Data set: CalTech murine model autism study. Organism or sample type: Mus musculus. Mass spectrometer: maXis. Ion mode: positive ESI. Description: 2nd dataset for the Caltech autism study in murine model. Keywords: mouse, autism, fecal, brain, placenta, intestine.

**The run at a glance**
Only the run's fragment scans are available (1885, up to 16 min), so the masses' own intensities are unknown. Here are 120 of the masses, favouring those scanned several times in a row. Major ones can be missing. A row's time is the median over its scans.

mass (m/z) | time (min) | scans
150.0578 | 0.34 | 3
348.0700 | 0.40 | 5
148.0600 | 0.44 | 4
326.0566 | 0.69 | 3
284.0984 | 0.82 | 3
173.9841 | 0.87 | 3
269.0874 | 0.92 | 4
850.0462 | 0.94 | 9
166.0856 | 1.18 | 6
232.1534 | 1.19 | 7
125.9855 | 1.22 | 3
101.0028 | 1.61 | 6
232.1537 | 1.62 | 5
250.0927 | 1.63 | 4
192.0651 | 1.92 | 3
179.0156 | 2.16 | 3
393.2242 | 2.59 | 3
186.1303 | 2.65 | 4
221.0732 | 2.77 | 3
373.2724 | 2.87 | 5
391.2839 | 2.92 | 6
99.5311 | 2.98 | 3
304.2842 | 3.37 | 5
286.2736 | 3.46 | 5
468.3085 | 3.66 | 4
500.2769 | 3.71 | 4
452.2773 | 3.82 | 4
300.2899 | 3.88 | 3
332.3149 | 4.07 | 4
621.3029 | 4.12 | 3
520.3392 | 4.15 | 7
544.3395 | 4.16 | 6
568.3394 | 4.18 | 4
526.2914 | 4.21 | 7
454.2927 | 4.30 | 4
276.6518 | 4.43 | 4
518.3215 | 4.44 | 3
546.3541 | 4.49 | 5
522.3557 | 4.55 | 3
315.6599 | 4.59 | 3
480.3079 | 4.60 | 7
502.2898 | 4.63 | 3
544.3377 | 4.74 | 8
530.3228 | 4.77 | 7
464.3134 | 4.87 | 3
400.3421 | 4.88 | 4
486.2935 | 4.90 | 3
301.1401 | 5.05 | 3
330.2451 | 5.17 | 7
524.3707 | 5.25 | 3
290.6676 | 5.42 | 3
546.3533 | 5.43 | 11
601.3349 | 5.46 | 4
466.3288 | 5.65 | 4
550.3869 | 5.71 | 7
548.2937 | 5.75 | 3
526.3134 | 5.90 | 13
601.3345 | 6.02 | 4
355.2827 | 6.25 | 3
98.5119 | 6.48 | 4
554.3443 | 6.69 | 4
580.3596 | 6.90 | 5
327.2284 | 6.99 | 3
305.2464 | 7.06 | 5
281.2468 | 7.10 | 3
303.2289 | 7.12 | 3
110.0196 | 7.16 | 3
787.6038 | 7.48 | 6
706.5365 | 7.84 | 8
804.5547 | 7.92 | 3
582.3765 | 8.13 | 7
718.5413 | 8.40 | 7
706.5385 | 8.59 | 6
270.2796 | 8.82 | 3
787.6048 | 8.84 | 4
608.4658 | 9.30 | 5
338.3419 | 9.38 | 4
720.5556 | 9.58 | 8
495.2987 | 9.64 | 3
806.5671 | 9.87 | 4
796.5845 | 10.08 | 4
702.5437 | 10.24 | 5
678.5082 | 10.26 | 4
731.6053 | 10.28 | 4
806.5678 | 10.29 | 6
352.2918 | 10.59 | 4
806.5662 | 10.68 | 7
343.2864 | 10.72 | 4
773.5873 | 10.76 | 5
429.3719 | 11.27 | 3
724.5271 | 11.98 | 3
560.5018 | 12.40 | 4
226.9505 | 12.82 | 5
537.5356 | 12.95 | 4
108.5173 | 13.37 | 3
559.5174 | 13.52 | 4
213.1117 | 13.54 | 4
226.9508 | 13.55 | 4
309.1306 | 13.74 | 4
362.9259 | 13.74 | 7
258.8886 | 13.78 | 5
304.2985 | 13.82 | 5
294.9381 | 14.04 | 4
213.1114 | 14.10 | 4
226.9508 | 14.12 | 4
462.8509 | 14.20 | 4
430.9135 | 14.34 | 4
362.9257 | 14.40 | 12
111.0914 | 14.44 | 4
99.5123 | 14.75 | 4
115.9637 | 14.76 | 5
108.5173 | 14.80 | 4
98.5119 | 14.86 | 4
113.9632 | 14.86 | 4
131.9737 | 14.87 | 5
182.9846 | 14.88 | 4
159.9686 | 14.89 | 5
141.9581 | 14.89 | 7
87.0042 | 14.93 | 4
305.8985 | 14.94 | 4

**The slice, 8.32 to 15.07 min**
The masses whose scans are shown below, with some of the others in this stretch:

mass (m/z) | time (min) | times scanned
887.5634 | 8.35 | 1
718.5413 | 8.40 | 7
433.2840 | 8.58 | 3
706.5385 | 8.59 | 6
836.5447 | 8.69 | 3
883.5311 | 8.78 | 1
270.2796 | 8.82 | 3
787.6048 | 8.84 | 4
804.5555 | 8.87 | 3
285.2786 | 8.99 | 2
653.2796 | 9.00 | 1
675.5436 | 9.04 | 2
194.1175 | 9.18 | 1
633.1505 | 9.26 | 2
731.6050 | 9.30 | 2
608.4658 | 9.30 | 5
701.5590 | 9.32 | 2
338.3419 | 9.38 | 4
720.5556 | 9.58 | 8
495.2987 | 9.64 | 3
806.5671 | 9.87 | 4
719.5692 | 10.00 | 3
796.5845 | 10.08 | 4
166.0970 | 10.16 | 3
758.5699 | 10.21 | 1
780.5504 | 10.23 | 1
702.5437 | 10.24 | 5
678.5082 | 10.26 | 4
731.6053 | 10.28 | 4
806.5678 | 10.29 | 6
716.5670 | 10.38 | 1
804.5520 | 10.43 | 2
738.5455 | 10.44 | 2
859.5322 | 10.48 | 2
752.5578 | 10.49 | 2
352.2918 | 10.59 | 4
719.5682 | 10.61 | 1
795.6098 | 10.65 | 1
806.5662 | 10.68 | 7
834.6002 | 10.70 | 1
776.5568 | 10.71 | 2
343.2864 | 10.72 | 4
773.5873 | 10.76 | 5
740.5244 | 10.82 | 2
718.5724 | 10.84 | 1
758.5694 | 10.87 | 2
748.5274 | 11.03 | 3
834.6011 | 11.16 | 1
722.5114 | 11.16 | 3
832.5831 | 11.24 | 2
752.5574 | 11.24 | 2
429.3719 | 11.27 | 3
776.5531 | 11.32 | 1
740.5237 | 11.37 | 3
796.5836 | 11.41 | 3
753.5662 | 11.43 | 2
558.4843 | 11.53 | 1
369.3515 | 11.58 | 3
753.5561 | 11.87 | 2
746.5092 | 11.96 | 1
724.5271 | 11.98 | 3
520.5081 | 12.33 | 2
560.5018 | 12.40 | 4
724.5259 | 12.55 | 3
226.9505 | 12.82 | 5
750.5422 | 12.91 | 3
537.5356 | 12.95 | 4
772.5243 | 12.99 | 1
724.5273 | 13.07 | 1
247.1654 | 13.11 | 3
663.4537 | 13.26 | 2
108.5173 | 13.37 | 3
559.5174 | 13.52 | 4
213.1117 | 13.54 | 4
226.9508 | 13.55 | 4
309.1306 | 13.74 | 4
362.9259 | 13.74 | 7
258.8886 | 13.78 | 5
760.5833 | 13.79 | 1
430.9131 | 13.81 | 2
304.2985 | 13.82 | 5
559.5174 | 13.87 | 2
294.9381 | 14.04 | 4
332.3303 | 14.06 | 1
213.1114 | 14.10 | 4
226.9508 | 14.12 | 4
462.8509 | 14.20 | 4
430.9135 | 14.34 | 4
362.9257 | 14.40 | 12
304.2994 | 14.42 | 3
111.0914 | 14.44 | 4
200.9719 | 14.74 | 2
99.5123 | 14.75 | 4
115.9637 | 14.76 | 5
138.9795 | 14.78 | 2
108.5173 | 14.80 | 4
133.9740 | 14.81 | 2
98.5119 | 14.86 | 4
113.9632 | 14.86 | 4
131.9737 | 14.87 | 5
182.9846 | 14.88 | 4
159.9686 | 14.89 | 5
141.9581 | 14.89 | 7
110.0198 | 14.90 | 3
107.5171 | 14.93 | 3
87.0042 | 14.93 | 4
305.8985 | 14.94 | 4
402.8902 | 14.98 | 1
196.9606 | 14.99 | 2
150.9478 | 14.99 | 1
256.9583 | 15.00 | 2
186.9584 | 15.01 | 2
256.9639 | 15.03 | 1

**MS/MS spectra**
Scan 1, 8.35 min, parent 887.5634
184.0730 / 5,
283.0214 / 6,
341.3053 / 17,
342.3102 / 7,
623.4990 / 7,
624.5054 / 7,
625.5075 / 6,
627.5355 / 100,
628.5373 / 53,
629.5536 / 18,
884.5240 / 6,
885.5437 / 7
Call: Likely formula C47H83O13P ([M+H]+, ion C47H84O13P+).
Peak formulas, by exact mass:
  628.5373 = C41H72O4+•
  627.5355 = C41H71O4+
  341.3053 = C21H41O3+

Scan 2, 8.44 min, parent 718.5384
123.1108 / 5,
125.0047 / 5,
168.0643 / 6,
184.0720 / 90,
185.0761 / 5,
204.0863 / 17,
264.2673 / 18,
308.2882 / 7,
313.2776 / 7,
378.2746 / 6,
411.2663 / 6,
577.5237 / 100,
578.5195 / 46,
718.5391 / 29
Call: Ion formula C39H77NO8P+; adduct and structure open. Likely class: Glycerophospholipids.
Peak formulas, by exact mass:
  718.5391 = precursor
  378.2746 = C19H41NO4P+
  264.2673 = C18H34N+
  204.0863 = C8H14NO5+
  184.0720 = C5H15NO4P+
  168.0643 = C8H10NO3+

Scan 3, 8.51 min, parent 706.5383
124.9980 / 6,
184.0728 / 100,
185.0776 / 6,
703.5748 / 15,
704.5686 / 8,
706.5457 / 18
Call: phosphatidylcholine; PC 30:0; C38H76NO8P; [M+H]+.
Peak formulas, by exact mass:
  184.0728 = C5H15NO4P+

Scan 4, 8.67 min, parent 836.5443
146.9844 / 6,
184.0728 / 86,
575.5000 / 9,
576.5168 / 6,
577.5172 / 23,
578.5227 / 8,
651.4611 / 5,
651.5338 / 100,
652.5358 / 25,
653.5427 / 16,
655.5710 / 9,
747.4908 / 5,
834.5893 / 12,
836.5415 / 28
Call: Likely formula C46H78NO10P ([M+H]+, ion C46H79NO10P+).
Peak formulas, by exact mass:
  836.5415 = precursor
  747.4908 = C43H72O8P+ (loss of C3H7NO2)
  651.5338 = C43H71O4+
  651.4611 = C41H63O6+
  577.5172 = C37H69O4+
  576.5168 = C33H70NO6+
  575.5000 = C37H67O4+
  184.0728 = C5H15NO4P+
  146.9844 = C4H4O4P+

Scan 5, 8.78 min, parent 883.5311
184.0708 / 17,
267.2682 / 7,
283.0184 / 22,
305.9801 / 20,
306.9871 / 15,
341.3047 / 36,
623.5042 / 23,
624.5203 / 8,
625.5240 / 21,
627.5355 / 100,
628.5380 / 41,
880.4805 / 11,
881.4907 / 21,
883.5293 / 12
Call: Best ion formula, uncertain: C45H81NaO13P+. The call may need more than this one scan.
Peak formulas, by exact mass:
  883.5293 = precursor
  627.5355 = C41H71O4+
  625.5240 = C36H75NaO4P+
  341.3047 = C21H41O3+
  283.0184 = C6H13NaO9P+
  267.2682 = C18H35O+

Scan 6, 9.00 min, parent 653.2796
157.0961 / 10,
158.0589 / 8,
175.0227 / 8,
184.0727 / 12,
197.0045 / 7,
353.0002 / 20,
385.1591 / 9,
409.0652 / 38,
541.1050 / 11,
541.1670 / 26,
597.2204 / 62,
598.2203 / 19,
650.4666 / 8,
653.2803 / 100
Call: Formula only (level 4): C36H39F3N2O6, [M+H]+.
Peak formulas, by exact mass:
  653.2803 = precursor
  597.2204 = C32H32F3N2O6+ (loss of C4H8)
  541.1670 = C29H26F3NO6+•
  409.0652 = C23H12F3O4+
  175.0227 = C6H7O6+
  158.0589 = C10H8NO+
  157.0961 = C7H13N2O2+

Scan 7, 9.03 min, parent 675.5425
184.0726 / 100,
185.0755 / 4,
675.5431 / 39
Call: sphingomyelin; SM 32:1;O2; C37H75N2O6P; [M+H]+. Only the total of carbons and double bonds is known.
Peak formulas, by exact mass:
  675.5431 = precursor
  184.0726 = C5H15NO4P+

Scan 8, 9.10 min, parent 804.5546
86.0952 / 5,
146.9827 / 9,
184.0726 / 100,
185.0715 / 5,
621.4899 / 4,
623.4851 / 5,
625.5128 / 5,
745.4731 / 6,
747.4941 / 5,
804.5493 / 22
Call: [M+H]+ of PC 38:7, C46H78NO8P.
Peak formulas, by exact mass:
  804.5493 = precursor
  747.4941 = C43H72O8P+ (loss of C3H7N)
  184.0726 = C5H15NO4P+
  146.9827 = C4H4O4P+
  86.0952 = C5H12N+

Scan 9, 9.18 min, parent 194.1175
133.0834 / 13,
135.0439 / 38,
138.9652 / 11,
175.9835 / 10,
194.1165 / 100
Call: Ion formula C11H16NO2+; adduct and structure open.
Peak formulas, by exact mass:
  194.1165 = precursor
  135.0439 = C8H7O2+ (loss of C3H9N)

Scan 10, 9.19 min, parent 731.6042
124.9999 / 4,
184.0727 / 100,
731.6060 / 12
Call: sphingomyelin; SM 36:1;O2; C41H83N2O6P; [M+H]+.
Peak formulas, by exact mass:
  731.6060 = precursor
  184.0727 = C5H15NO4P+
  124.9999 = C2H6O4P+

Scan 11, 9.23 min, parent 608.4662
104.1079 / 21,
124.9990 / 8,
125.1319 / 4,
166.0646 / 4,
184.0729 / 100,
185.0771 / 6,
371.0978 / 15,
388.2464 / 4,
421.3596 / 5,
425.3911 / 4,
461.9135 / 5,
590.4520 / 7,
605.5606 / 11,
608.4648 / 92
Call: Fragments are those of a lysophosphatidylcholine. Mass fits LPC 24:0, C32H66NO7P, as [M+H]+. The spectrum gives chain length, not branching or attachment site.
Peak formulas, by exact mass:
  608.4648 = precursor
  590.4520 = C32H65NO6P+ (loss of H2O)
  388.2464 = C16H39NO7P+
  184.0729 = C5H15NO4P+
  166.0646 = C12H8N+
  125.1319 = C9H17+
  124.9990 = C2H6O4P+

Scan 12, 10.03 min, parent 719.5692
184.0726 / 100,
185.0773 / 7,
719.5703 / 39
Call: Likely formula C39H79N2O7P ([M+H]+, ion C39H80N2O7P+).
Peak formulas, by exact mass:
  719.5703 = precursor
  184.0726 = C5H15NO4P+

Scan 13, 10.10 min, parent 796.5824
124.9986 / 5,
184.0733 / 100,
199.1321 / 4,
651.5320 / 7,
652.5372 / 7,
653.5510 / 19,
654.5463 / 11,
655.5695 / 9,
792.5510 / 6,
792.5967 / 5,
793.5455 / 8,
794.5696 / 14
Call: Ion formula C45H83NO8P+; adduct and structure open.
Peak formulas, by exact mass:
  653.5510 = C43H73O4+
  199.1321 = C11H19O3+
  184.0733 = C5H15NO4P+
  124.9986 = C2H6O4P+

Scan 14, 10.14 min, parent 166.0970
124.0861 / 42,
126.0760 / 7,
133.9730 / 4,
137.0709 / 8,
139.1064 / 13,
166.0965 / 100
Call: Likely formula C8H11N3O ([M+H]+, ion C8H12N3O+).
Peak formulas, by exact mass:
  166.0965 = precursor
  137.0709 = C7H9N2O+ (loss of CH3N)
  124.0861 = C6H10N3+ (loss of C2H2O)
Chance of each structure for C8H11N3O [M+H]+:
  CC(=O)Nc1cc(C)cc(N)n1 (in silico): 7%
  CC(=O)Nc1ccc(C)c(N)n1 (in silico): 3%
  CC(=O)Nc1nc(N)ccc1C (in silico): 3%
  something else: 87%

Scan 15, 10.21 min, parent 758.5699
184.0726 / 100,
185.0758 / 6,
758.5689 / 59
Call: [M+H]+ of PC 34:2, C42H80NO8P (rule-based lipid annotation).
Peak formulas, by exact mass:
  758.5689 = precursor
  184.0726 = C5H15NO4P+

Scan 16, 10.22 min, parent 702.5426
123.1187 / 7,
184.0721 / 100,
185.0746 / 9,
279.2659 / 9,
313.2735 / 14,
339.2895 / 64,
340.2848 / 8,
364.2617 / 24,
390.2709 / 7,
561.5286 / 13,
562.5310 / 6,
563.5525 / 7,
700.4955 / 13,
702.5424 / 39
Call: Ion formula C39H77NO7P+; adduct and structure open. Likely class: Glycerophospholipids.
Peak formulas, by exact mass:
  702.5424 = precursor
  364.2617 = C25H34NO+
  340.2848 = C20H38NO3+
  339.2895 = C21H39O3+
  313.2735 = C19H37O3+
  279.2659 = C19H35O+
  184.0721 = C5H15NO4P+

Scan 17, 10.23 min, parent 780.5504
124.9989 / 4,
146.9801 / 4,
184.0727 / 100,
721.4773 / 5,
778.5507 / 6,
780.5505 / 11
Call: Comes out with scan 15, and the two masses fit one molecule, C42H80NO8P, as [M+H]+ there and [M+Na]+ here. The ion is then C42H80NNaO8P+.
Peak formulas, by exact mass:
  780.5505 = precursor
  721.4773 = C39H71NaO8P+ (loss of C3H9N)

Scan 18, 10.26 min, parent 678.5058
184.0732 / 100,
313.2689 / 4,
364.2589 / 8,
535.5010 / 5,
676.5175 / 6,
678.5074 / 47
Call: Lipid: PC 28:0 (C36H72NO8P, [M+H]+).
Peak formulas, by exact mass:
  678.5074 = precursor
  364.2589 = C18H39NO4P+
  184.0732 = C5H15NO4P+

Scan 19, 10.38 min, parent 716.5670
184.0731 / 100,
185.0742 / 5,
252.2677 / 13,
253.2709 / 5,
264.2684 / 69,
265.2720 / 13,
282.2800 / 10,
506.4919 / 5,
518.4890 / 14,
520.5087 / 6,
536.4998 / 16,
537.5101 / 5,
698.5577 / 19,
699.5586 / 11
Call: Ion C40H78NO9+; neutral C40H77NO9, RDBE 3; structure open.
Peak formulas, by exact mass:
  536.4998 = C34H66NO3+
  520.5087 = C34H66NO2+
  518.4890 = C34H64NO2+
  506.4919 = C33H64NO2+
  264.2684 = C18H34N+
  252.2677 = C17H34N+

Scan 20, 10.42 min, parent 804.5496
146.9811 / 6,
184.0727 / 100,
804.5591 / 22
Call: [M+H]+ of PC 38:7, C46H78NO8P.
Peak formulas, by exact mass:
  804.5591 = precursor
  184.0727 = C5H15NO4P+

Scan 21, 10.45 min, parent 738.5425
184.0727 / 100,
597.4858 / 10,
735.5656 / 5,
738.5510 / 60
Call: Level 3: PC O-34:5 | C42H76NO7P | [M+H]+. Sum composition; the individual chains are not resolved.
Peak formulas, by exact mass:
  184.0727 = C5H15NO4P+

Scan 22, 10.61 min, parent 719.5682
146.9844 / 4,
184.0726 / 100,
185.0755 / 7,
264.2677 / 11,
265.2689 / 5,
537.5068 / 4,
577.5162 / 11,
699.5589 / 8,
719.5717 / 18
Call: Tentatively the lipid SM 34:1;O3 (C39H79N2O7P, [M+H]+).
Peak formulas, by exact mass:
  719.5717 = precursor
  577.5162 = C37H69O4+
  264.2677 = C18H34N+
  184.0726 = C5H15NO4P+
  146.9844 = C4H4O4P+

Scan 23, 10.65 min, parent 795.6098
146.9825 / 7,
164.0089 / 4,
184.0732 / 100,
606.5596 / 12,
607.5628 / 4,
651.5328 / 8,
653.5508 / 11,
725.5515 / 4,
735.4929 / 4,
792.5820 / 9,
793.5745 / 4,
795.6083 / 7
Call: Best ion formula, uncertain: C46H85NO7P+. What was isolated is the M+1 isotope of that ion.

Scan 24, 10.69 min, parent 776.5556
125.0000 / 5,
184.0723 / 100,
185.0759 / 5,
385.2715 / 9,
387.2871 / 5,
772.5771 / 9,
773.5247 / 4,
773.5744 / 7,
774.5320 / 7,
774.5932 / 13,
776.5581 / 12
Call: Likely formula C45H78NO7P ([M+H]+, ion C45H79NO7P+).
Peak formulas, by exact mass:
  776.5581 = precursor
  387.2871 = C25H39O3+
  184.0723 = C5H15NO4P+
  125.0000 = C2H6O4P+

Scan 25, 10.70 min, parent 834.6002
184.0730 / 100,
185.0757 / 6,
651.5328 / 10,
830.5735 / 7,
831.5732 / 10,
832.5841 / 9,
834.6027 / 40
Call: [M+H]+ of PC 40:6, C48H84NO8P.
Peak formulas, by exact mass:
  834.6027 = precursor
  184.0730 = C5H15NO4P+

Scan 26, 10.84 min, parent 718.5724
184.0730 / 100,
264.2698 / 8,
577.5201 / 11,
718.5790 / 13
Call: [M+H]+ of PC O-32:1, C40H80NO7P (rule-based lipid annotation).
Peak formulas, by exact mass:
  718.5790 = precursor
  184.0730 = C5H15NO4P+

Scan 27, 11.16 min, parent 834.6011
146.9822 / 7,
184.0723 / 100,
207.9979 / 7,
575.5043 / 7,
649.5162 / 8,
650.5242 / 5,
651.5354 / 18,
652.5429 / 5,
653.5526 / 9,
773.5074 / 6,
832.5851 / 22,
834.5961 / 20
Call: Probably PC 40:6, C48H84NO8P, as [M+H]+.
Peak formulas, by exact mass:
  834.5961 = precursor
  184.0723 = C5H15NO4P+

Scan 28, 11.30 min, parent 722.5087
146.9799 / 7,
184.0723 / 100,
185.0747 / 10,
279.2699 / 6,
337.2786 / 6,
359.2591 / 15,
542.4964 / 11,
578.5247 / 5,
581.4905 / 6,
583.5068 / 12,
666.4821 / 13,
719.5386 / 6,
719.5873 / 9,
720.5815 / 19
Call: Best ion formula, uncertain: C41H73NO7P+.
Peak formulas, by exact mass:
  666.4821 = C38H69NO6P+ (loss of C3H4O)
  583.5068 = C39H67O3+
  581.4905 = C39H65O3+
  359.2591 = C26H33N+•
  184.0723 = C5H15NO4P+

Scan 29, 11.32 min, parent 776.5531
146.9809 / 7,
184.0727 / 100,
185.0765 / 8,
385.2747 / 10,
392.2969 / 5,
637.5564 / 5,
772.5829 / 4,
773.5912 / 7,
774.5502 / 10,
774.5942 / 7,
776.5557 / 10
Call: Best ion formula, uncertain: C45H79NO7P+.
Peak formulas, by exact mass:
  776.5557 = precursor
  637.5564 = C43H73O3+
  184.0727 = C5H15NO4P+

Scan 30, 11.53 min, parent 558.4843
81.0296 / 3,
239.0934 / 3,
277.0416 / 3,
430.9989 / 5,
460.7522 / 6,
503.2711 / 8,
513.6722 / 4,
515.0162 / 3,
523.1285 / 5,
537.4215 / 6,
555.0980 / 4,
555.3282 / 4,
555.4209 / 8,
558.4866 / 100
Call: Ion formula C34H65NNaO3+; adduct and structure open. Another ion of the same compound would help confirm this.

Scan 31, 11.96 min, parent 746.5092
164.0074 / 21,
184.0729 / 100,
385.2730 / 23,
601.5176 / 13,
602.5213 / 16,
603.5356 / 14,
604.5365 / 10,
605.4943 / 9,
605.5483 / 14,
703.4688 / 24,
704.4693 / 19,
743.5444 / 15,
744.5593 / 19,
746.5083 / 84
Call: Best ion formula, uncertain: C41H74NNaO7P+.
Peak formulas, by exact mass:
  746.5083 = precursor
  704.4693 = C39H70NaO7P+•
  603.5356 = C39H71O4+
  385.2730 = C25H37O3+
  164.0074 = C2H8NNaO4P+

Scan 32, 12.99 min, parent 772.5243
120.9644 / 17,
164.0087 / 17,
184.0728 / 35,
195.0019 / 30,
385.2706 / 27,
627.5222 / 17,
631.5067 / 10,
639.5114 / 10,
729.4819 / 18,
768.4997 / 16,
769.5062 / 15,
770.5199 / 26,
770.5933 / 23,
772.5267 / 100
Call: Best ion formula, uncertain: C45H75NO7P+. This scan alone may not settle the call.

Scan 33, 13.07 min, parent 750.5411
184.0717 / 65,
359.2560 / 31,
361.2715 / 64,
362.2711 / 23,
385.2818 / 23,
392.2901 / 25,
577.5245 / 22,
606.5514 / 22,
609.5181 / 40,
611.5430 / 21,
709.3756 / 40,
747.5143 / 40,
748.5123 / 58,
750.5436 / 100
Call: Best ion formula, uncertain: C43H77NO7P+.

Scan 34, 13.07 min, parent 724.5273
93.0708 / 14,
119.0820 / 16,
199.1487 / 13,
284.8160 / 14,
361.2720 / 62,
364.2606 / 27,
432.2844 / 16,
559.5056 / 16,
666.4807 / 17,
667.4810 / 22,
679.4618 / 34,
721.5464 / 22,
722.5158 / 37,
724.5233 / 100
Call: Likely formula C41H74NO7P ([M+H]+, ion C41H75NO7P+).

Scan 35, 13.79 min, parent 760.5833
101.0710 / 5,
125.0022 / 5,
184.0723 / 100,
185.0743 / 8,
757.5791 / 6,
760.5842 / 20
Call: Likely formula C42H82NO8P ([M+H]+, ion C42H83NO8P+).
Peak formulas, by exact mass:
  760.5842 = precursor
  184.0723 = C5H15NO4P+

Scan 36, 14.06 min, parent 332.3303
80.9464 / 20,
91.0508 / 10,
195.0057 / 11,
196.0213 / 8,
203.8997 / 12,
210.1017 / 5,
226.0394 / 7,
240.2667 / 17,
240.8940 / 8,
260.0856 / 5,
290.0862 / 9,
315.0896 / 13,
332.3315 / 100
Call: Best ion formula, uncertain: C23H42N+.

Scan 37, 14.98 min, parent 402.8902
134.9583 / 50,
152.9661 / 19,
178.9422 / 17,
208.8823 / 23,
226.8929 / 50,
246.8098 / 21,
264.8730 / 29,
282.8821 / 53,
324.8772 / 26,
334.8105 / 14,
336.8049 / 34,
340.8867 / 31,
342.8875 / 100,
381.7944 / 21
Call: Reads as inorganic or metal-containing ion.

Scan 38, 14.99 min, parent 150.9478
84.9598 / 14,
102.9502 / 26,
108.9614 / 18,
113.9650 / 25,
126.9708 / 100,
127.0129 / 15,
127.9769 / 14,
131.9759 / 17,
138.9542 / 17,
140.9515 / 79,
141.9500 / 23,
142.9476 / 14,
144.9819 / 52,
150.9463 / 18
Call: Reads as inorganic or metal-containing ion.

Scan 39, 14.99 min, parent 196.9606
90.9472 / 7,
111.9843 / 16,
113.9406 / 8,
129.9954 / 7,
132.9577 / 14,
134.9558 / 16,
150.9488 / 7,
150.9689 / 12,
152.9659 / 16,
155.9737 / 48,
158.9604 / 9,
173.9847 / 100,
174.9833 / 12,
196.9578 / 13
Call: Reads as inorganic or metal-containing ion.

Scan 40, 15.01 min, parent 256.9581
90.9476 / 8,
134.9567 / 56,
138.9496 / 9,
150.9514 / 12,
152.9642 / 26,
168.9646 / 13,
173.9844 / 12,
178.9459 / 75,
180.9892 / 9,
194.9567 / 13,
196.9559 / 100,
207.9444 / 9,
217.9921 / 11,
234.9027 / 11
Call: Reads as inorganic or metal-containing ion.

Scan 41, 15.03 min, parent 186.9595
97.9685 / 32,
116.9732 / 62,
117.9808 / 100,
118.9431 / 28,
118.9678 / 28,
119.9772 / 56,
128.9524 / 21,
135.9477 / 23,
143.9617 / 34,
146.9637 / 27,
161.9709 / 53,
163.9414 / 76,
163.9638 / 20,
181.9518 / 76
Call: Reads as inorganic or metal-containing ion.

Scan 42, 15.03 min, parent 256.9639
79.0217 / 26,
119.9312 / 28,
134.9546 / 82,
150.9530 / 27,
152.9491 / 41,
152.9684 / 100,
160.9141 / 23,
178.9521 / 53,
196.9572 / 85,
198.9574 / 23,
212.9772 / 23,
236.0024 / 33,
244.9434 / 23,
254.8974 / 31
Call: Reads as inorganic or metal-containing ion.

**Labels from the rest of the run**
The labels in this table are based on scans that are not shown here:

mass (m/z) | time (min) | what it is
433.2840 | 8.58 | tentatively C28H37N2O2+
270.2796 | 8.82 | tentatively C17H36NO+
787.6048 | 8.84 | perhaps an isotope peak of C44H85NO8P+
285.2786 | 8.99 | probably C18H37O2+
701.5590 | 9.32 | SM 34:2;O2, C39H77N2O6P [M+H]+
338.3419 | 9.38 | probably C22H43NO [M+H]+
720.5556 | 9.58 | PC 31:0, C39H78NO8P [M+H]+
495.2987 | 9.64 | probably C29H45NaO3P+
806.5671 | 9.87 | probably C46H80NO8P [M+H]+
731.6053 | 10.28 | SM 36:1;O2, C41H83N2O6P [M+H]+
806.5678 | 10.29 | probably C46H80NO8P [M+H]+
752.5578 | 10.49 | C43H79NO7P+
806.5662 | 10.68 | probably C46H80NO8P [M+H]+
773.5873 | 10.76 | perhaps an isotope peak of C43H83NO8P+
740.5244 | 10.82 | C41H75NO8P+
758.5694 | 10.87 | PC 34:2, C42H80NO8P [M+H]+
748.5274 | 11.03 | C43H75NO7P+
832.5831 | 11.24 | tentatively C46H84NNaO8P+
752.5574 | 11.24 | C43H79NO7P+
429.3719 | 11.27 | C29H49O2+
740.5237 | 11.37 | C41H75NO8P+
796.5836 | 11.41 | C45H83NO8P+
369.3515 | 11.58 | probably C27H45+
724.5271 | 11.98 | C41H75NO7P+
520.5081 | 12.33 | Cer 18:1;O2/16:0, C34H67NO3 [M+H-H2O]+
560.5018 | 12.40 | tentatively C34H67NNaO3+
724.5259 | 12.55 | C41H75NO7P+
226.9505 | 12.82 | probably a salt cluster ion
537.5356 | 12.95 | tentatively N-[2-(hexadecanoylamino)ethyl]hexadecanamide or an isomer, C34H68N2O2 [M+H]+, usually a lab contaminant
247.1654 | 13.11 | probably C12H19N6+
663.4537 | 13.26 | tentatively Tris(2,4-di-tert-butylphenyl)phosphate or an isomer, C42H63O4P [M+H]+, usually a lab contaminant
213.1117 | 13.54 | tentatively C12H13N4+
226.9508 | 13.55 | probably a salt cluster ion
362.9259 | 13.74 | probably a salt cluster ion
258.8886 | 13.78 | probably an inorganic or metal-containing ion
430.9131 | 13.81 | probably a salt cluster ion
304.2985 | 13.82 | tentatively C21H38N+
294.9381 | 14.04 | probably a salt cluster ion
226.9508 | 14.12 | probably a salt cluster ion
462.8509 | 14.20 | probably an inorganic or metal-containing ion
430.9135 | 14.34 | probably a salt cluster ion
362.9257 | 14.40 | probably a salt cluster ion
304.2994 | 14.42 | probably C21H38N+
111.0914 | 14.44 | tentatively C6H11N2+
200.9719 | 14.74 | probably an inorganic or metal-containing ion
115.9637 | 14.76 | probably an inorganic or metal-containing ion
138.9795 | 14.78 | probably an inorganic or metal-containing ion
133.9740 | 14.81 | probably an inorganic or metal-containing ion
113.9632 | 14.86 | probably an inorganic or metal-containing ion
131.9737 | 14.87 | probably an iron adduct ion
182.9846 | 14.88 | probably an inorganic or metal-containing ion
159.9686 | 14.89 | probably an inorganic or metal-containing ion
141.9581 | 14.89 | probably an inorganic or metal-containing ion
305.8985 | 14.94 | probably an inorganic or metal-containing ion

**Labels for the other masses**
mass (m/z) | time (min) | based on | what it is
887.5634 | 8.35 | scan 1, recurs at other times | probably C47H83O13P [M+H]+ (perhaps background, or a peak's tail)
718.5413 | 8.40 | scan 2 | C39H77NO8P+
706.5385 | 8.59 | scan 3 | PC 30:0, C38H76NO8P [M+H]+
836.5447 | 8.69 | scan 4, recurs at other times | probably C46H78NO10P [M+H]+ (perhaps background, or a peak's tail)
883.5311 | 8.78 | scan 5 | tentatively C45H81NaO13P+
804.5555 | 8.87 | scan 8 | PC 38:7, C46H78NO8P [M+H]+
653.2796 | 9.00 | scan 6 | probably C36H39F3N2O6 [M+H]+
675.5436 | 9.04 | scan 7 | SM 32:1;O2, C37H75N2O6P [M+H]+
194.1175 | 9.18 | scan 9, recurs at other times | C11H16NO2+ (perhaps background, or a peak's tail)
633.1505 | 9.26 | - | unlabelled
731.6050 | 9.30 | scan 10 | SM 36:1;O2, C41H83N2O6P [M+H]+
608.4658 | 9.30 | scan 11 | LPC 24:0, C32H66NO7P [M+H]+
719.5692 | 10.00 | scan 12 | probably C39H79N2O7P [M+H]+
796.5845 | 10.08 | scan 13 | C45H83NO8P+
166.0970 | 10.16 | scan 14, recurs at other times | probably C8H11N3O [M+H]+ (perhaps background, or a peak's tail)
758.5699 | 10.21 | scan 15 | PC 34:2, C42H80NO8P [M+H]+
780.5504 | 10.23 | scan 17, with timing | probably [M+Na]+ of the molecule that gives 758.5699 (PC 34:2)
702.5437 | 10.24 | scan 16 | C39H77NO7P+
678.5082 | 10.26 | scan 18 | PC 28:0, C36H72NO8P [M+H]+
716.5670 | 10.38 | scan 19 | C40H78NO9+
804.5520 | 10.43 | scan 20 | PC 38:7, C46H78NO8P [M+H]+
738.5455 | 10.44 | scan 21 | PC O-34:5, C42H76NO7P [M+H]+
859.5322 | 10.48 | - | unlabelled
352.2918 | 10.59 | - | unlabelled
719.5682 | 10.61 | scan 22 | tentatively SM 34:1;O3, C39H79N2O7P [M+H]+
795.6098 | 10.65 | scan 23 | perhaps an isotope peak of C46H85NO7P+
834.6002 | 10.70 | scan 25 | PC 40:6, C48H84NO8P [M+H]+
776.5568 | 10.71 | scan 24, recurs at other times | probably C45H78NO7P [M+H]+ (perhaps background, or a peak's tail)
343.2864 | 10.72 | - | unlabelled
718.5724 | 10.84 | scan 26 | PC O-32:1, C40H80NO7P [M+H]+
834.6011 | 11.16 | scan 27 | likely PC 40:6, C48H84NO8P [M+H]+
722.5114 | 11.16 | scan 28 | tentatively C41H73NO7P+
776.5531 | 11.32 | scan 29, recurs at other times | tentatively C45H79NO7P+ (perhaps background, or a peak's tail)
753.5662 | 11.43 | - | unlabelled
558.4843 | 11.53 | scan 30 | probably C34H65NNaO3+
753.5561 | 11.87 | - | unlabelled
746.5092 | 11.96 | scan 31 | tentatively C41H74NNaO7P+
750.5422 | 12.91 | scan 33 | tentatively C43H77NO7P+
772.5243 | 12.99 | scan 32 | tentatively C45H75NO7P+
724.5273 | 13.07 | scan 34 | probably C41H74NO7P [M+H]+
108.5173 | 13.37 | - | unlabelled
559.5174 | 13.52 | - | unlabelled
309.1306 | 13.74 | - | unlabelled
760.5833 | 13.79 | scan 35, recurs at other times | probably C42H82NO8P [M+H]+ (perhaps background, or a peak's tail)
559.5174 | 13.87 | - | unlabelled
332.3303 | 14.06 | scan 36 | tentatively C23H42N+
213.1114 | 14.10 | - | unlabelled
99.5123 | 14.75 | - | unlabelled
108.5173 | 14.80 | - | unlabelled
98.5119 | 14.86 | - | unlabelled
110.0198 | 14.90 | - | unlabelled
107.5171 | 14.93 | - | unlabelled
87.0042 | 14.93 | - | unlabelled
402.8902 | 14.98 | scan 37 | probably an inorganic or metal-containing ion
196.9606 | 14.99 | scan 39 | probably an inorganic or metal-containing ion
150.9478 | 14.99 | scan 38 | probably an inorganic or metal-containing ion
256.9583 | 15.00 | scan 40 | probably an inorganic or metal-containing ion
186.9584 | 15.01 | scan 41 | probably an inorganic or metal-containing ion
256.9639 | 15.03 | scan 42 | probably an inorganic or metal-containing ion

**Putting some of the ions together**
- At 10.21 min, 2 masses probably come from one molecule, PC 34:2 (C42H80NO8P): 758.5699 [M+H]+ and 780.5504 [M+Na]+.